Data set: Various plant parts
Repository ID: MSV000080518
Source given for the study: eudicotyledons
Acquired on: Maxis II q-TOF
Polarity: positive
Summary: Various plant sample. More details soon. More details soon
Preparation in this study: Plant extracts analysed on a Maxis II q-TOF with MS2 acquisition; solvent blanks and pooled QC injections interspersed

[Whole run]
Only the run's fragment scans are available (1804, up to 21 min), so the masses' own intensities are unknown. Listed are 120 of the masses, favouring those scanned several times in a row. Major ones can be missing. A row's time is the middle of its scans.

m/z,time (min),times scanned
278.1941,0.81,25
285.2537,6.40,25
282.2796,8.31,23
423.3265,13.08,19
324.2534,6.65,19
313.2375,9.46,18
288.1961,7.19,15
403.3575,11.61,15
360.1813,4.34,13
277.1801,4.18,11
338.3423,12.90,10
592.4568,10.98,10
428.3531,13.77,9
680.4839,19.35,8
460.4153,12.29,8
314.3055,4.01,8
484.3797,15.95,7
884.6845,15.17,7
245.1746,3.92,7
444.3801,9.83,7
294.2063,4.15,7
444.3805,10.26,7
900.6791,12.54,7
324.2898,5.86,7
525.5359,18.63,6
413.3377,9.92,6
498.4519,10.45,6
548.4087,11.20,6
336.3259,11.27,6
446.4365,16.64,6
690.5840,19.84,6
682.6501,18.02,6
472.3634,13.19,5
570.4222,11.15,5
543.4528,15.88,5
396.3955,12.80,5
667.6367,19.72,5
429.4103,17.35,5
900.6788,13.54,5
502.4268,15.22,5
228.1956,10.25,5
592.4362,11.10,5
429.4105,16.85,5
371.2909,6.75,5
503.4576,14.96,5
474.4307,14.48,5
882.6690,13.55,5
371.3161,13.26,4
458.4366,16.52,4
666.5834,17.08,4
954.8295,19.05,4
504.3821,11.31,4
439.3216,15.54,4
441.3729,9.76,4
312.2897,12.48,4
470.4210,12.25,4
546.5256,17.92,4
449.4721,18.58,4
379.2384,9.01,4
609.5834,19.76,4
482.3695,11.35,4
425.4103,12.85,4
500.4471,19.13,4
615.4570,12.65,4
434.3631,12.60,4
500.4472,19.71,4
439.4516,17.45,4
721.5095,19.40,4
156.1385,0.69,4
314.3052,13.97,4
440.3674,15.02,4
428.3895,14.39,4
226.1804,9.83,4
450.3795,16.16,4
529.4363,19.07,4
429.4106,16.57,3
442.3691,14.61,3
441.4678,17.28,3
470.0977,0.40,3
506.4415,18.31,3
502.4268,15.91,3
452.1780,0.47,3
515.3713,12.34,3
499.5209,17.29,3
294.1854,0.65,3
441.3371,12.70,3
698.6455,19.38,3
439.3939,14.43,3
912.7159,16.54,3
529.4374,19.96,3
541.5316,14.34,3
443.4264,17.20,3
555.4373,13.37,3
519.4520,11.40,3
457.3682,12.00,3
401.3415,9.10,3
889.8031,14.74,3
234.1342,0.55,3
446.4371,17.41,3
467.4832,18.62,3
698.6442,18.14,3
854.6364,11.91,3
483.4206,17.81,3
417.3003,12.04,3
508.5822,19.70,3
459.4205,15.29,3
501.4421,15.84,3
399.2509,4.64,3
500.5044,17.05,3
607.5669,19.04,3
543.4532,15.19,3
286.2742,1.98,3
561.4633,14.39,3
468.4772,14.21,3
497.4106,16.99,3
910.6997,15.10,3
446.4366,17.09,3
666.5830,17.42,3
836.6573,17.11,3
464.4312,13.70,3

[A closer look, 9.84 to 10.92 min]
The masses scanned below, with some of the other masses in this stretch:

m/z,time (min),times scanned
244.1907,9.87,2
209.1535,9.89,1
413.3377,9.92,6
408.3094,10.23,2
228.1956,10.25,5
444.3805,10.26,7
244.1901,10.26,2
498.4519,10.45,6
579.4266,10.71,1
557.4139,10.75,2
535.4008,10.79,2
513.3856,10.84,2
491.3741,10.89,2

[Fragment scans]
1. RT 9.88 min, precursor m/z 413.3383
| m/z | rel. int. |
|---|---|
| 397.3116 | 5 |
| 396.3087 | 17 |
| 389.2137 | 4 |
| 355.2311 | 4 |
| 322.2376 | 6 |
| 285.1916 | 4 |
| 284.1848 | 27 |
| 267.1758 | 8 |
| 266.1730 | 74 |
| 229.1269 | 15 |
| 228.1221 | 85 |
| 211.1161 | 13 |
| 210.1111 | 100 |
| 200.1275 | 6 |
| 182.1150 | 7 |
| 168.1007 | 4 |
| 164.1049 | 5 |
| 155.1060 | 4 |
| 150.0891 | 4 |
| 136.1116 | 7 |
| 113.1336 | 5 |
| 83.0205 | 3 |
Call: Ion C23H45N2O4+, likely [M+NH4]+ of C23H41NO4; structure open.
Peak formulas, by exact mass:
  m/z 136.1116 C9H14N+
  m/z 155.1060 C9H15O2+
  m/z 168.1007 C9H14NO2+
  m/z 200.1275 C10H18NO3+
  m/z 210.1111 C11H16NO3+
  m/z 228.1221 C11H18NO4+
  m/z 284.1848 C15H26NO4+
  m/z 396.3087 C23H42NO4+ (loss of NH3)

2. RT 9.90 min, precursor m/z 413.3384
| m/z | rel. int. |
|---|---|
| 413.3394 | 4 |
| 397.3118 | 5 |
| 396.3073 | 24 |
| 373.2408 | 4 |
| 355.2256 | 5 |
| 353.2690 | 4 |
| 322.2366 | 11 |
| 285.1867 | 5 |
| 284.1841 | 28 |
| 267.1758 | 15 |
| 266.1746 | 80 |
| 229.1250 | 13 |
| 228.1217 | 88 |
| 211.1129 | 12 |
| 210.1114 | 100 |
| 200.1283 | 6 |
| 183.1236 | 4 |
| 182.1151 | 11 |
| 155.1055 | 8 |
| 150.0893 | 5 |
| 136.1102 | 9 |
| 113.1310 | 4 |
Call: Ion C23H45N2O4+, likely [M+NH4]+ of C23H41NO4; structure open.
Peak formulas, by exact mass:
  m/z 155.1055 C9H15O2+
  m/z 200.1283 C10H18NO3+
  m/z 210.1114 C11H16NO3+
  m/z 228.1217 C11H18NO4+
  m/z 284.1841 C15H26NO4+
  m/z 353.2690 C21H37O4+ (loss of C2H8N2)
  m/z 413.3394 precursor

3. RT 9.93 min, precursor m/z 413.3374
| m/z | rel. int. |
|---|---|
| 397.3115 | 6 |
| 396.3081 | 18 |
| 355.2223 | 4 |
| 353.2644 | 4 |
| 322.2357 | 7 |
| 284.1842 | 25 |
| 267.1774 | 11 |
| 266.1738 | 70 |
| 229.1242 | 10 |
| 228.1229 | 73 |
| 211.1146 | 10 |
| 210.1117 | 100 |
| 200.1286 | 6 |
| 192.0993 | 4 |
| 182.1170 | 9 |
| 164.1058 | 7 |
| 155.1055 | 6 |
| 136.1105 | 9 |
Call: Ion C23H45N2O4+, likely [M+NH4]+ of C23H41NO4; structure open.
Peak formulas, by exact mass:
  m/z 155.1055 C9H15O2+
  m/z 164.1058 C10H14NO+
  m/z 182.1170 C10H16NO2+
  m/z 200.1286 C10H18NO3+
  m/z 210.1117 C11H16NO3+
  m/z 228.1229 C11H18NO4+
  m/z 284.1842 C15H26NO4+
  m/z 396.3081 C23H42NO4+ (loss of NH3)

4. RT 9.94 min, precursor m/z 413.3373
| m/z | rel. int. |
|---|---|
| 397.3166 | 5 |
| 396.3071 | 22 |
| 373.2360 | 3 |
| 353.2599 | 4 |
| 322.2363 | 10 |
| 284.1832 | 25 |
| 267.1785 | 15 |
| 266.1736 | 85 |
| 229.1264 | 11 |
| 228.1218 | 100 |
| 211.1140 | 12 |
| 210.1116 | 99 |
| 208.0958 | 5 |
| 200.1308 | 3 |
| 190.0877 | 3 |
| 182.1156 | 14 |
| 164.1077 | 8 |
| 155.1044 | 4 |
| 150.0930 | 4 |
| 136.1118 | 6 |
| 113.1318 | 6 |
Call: Ion C23H45N2O4+, likely [M+NH4]+ of C23H41NO4; structure open.
Peak formulas, by exact mass:
  m/z 113.1318 C8H17+
  m/z 136.1118 C9H14N+
  m/z 164.1077 C10H14NO+
  m/z 208.0958 C11H14NO3+
  m/z 210.1116 C11H16NO3+
  m/z 228.1218 C11H18NO4+

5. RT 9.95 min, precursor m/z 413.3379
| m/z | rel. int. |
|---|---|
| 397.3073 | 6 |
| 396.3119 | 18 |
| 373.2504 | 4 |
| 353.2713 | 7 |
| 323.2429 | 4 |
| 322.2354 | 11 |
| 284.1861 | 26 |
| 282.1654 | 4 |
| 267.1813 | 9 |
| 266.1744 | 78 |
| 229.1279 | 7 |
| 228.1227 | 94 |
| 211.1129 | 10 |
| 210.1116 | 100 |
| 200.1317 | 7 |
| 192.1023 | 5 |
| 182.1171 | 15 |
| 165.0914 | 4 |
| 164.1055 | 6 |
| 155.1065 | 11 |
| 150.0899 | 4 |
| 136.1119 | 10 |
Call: Ion C23H45N2O4+, likely [M+NH4]+ of C23H41NO4; structure open.
Peak formulas, by exact mass:
  m/z 136.1119 C9H14N+
  m/z 155.1065 C9H15O2+
  m/z 165.0914 C10H13O2+
  m/z 182.1171 C10H16NO2+
  m/z 192.1023 C11H14NO2+
  m/z 210.1116 C11H16NO3+
  m/z 228.1227 C11H18NO4+
  m/z 284.1861 C15H26NO4+
  m/z 396.3119 C23H42NO4+ (loss of NH3)
  m/z 397.3073 C22H41N2O4+ (loss of CH4)

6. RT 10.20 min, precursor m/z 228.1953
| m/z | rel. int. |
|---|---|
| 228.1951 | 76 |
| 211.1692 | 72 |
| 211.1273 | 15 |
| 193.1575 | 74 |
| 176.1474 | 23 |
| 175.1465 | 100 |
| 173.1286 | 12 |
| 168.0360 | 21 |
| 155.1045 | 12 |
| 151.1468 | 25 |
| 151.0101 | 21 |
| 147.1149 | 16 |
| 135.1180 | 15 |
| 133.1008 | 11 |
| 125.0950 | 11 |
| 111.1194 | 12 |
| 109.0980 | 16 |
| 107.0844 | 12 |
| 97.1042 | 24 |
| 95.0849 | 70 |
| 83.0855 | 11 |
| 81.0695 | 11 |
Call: Composition C13H26NO2+; not identified further. A better scan would help confirm this.

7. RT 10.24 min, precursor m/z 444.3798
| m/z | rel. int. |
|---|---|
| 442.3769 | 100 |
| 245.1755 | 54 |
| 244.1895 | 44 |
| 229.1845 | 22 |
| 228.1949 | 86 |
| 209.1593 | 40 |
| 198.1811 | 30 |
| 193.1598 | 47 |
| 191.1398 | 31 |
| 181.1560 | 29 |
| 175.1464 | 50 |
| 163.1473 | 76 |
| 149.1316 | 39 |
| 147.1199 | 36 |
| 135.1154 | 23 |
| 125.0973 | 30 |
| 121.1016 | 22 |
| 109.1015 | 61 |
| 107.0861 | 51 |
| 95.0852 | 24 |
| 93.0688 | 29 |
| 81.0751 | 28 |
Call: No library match. Formula: undetermined. Fragments with one fitting formula: 109.1015 C8H13+, 107.0861 C8H11+, 95.0852 C7H11+, 93.0688 C7H9+.

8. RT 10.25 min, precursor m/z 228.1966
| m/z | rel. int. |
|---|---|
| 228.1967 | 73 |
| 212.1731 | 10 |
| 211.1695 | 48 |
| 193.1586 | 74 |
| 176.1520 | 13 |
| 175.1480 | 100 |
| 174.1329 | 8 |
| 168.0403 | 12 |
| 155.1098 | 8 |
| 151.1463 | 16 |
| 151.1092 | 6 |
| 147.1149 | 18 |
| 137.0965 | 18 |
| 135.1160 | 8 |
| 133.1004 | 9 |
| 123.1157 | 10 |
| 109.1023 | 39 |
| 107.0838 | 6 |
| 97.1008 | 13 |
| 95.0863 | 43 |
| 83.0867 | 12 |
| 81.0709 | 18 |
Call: Ion C13H26NO2+, likely [M+NH4]+ of C13H22O2; structure open. A better scan would help confirm this.
Peak formulas, by exact mass:
  m/z 95.0863 C7H11+
  m/z 97.1008 C7H13+
  m/z 133.1004 C10H13+
  m/z 175.1480 C13H19+ (loss of 2 H2O + NH3)
  m/z 193.1586 C13H21O+ (loss of H2O + NH3)
  m/z 211.1695 C13H23O2+ (loss of NH3)
  m/z 228.1967 precursor

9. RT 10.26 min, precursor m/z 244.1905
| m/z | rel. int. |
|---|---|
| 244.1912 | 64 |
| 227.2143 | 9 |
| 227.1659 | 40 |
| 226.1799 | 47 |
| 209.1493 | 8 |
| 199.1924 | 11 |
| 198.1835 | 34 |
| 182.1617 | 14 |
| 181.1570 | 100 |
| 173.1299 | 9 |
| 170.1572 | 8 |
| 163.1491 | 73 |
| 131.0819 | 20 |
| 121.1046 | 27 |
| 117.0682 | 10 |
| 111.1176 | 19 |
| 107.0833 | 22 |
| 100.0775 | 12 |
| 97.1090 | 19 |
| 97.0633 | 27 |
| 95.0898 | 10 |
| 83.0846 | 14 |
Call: Composition C13H26NO3+; not identified further.

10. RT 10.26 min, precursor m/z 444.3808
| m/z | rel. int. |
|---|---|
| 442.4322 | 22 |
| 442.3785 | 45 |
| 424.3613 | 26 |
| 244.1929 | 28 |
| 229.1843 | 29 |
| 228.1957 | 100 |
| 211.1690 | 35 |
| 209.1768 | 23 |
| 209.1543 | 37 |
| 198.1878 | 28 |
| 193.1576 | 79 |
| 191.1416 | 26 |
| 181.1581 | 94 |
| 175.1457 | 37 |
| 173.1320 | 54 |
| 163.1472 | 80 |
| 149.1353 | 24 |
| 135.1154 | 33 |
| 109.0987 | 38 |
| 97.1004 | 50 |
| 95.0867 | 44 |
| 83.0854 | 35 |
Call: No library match. Formula: undetermined. Fragments with one fitting formula: 173.1320 C13H17+, 97.1004 C7H13+, 83.0854 C6H11+.

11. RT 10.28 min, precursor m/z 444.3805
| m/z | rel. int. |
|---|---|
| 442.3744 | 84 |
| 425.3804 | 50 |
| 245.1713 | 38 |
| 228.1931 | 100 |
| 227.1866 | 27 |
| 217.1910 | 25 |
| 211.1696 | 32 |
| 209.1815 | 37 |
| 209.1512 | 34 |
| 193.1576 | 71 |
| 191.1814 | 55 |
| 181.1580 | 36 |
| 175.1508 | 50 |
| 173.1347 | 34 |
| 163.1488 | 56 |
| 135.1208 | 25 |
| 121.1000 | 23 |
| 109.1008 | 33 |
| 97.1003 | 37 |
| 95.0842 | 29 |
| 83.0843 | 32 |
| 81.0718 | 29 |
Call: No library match. Formula: undetermined. Fragments with one fitting formula: 109.1008 C8H13+, 97.1003 C7H13+.

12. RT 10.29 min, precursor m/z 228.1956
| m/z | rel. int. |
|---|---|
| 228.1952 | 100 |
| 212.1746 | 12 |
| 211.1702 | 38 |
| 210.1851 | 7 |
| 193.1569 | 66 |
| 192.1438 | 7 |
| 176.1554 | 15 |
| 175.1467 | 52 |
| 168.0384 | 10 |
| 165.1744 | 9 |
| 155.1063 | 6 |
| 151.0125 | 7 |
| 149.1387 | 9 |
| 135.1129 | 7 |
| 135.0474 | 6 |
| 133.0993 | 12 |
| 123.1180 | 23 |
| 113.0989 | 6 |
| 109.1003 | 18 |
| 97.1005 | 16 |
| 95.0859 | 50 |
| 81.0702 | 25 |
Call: Composition C13H26NO2+; not identified further. A better scan would help confirm this.

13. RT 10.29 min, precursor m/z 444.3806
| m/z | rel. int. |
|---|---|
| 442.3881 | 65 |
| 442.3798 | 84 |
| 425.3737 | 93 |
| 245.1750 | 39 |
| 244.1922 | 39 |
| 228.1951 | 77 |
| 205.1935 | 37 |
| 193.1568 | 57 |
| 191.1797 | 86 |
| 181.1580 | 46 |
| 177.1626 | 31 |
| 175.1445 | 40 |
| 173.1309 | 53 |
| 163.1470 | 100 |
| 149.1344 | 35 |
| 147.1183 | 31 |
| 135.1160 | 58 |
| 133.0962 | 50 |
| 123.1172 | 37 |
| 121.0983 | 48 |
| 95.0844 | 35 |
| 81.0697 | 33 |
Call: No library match. Formula: undetermined. Fragments with one fitting formula: 133.0962 C5H13N2O2+, 81.0697 C6H9+.

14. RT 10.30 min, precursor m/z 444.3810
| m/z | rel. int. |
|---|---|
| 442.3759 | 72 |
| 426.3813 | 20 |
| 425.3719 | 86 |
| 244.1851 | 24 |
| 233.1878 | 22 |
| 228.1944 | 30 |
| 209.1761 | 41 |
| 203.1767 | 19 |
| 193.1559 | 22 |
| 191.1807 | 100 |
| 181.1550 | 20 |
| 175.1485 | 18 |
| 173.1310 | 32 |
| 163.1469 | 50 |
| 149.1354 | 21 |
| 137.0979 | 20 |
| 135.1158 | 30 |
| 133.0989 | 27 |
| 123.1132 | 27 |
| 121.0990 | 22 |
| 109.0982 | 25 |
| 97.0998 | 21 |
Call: Tentative composition C29H50NO2+. A better scan would help confirm this.

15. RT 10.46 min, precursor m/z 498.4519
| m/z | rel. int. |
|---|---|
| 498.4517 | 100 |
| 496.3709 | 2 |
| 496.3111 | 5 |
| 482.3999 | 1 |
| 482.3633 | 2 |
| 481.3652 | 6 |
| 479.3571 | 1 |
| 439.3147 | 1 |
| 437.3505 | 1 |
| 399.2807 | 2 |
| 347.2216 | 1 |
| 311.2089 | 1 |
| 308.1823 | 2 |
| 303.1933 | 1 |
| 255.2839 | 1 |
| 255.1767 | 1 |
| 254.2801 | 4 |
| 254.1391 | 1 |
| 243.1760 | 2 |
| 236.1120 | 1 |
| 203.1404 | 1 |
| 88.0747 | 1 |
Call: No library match. Formula: undetermined. Fragments with one fitting formula: 88.0747 C4H10NO+.

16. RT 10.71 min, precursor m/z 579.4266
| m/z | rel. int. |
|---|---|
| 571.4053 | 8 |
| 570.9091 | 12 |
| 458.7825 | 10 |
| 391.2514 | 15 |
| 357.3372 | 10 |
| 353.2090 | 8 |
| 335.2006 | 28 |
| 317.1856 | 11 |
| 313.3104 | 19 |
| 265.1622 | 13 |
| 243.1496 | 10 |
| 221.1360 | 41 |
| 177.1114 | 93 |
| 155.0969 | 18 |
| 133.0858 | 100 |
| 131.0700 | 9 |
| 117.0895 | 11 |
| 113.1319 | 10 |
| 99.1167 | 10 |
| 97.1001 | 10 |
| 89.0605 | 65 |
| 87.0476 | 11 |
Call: Tentative composition C34H59O7+.
Peak formulas, by exact mass:
  m/z 97.1001 C7H13+
  m/z 99.1167 C7H15+
  m/z 113.1319 C8H17+
  m/z 131.0700 C6H11O3+
  m/z 313.3104 C20H41O2+
  m/z 357.3372 C22H45O3+

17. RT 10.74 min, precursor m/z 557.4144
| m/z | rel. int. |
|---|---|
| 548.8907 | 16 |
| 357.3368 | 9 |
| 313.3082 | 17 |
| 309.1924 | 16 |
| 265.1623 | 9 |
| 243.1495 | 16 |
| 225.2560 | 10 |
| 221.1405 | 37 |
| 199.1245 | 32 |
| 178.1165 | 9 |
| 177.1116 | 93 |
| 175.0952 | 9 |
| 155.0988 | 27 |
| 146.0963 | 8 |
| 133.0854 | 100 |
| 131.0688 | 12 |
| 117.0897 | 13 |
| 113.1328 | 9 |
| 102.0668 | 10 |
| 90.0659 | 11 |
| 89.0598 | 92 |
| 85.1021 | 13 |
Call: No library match. Formula: undetermined. Fragments with one fitting formula: 146.0963 C10H12N+, 113.1328 C8H17+, 89.0598 C4H9O2+. Commonly read as 89.0598 (polyethylene glycol unit), though other structures fit.

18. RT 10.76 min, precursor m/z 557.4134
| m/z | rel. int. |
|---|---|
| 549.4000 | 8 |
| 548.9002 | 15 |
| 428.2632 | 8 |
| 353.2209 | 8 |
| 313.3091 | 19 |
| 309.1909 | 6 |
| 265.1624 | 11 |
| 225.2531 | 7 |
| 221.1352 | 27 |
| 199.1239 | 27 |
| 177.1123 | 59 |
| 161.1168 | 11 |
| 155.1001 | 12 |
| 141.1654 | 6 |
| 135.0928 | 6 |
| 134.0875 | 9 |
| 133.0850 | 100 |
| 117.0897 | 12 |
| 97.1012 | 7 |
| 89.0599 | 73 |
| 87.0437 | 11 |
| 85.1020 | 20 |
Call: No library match. Formula: undetermined. Fragments with one fitting formula: 97.1012 C7H13+, 89.0599 C4H9O2+, 87.0437 C4H7O2+, 85.1020 C6H13+. Commonly read as 89.0599 (polyethylene glycol unit), though other structures fit.

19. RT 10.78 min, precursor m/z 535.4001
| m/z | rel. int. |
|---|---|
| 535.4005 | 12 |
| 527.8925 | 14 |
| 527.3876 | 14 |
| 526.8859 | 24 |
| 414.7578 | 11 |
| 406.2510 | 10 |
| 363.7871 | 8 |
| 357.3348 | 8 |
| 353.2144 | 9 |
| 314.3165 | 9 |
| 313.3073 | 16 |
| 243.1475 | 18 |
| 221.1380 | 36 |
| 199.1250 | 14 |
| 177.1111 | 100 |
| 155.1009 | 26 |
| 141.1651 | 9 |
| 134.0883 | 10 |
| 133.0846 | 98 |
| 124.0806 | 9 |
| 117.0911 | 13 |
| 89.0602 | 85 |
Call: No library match. Formula: undetermined. Fragments with one fitting formula: 117.0911 C6H13O2+, 89.0602 C4H9O2+. Commonly read as 89.0602 (polyethylene glycol unit), though other structures fit.

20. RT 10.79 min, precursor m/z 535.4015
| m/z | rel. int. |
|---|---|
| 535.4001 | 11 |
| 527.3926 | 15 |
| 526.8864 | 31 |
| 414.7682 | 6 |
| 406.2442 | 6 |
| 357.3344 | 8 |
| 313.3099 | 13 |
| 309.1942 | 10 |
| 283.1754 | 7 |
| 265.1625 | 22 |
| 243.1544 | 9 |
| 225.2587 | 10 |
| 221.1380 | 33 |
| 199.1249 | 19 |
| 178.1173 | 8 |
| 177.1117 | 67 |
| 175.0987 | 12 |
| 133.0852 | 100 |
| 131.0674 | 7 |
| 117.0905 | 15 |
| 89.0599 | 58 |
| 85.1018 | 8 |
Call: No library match. Formula: undetermined. Fragments with one fitting formula: 89.0599 C4H9O2+, 85.1018 C6H13+. Commonly read as 89.0599 (polyethylene glycol unit), though other structures fit.

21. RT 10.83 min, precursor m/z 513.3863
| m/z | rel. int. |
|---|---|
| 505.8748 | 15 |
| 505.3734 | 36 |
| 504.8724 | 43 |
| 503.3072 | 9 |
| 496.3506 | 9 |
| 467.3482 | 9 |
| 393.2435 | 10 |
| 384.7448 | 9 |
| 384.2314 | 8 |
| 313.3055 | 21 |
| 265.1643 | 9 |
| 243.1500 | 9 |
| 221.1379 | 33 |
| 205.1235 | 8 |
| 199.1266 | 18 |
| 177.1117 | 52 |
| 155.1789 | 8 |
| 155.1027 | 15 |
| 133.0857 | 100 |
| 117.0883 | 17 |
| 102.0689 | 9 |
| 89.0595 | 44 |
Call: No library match. Formula: undetermined. Fragments with one fitting formula: 155.1789 C11H23+, 89.0595 C4H9O2+. Commonly read as 89.0595 (polyethylene glycol unit), though other structures fit.

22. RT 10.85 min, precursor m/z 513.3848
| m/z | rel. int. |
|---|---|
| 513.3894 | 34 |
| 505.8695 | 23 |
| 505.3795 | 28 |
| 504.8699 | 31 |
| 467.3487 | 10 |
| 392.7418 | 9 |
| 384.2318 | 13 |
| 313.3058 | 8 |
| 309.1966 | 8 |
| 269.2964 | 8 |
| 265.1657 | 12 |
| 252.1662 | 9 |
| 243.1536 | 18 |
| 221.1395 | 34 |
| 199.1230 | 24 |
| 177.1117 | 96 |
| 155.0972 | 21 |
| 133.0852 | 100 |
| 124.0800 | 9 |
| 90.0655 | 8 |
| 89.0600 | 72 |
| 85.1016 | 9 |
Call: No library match. Formula: undetermined. Fragments with one fitting formula: 89.0600 C4H9O2+, 85.1016 C6H13+. Commonly read as 89.0600 (polyethylene glycol unit), though other structures fit.

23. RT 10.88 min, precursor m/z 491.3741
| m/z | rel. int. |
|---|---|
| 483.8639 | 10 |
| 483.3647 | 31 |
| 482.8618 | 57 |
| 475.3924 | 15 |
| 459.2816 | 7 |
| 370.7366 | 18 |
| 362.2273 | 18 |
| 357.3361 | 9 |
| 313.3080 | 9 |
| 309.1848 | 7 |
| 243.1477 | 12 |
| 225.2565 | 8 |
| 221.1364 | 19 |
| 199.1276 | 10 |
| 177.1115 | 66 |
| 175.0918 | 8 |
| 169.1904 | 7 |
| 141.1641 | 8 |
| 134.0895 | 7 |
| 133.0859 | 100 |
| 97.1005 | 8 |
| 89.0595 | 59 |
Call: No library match. Formula: undetermined. Fragments with one fitting formula: 141.1641 C10H21+, 133.0859 C6H13O3+, 97.1005 C7H13+, 89.0595 C4H9O2+. Commonly read as 133.0859 (polyethylene glycol unit), 89.0595 (polyethylene glycol unit), though other structures fit.

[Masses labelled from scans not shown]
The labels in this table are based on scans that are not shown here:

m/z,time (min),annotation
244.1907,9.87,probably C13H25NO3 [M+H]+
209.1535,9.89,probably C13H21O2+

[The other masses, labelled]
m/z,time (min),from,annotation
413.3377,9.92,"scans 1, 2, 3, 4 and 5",probably C23H41NO4 [M+NH4]+
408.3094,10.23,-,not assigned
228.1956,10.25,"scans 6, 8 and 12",probably C13H22O2 [M+NH4]+
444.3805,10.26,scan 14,tentatively C29H50NO2+
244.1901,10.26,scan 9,probably C13H26NO3+
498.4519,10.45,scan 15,not assigned
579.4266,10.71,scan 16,tentatively C34H59O7+
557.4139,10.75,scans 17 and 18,not assigned
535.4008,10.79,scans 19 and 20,not assigned
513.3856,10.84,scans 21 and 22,not assigned
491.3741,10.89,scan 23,not assigned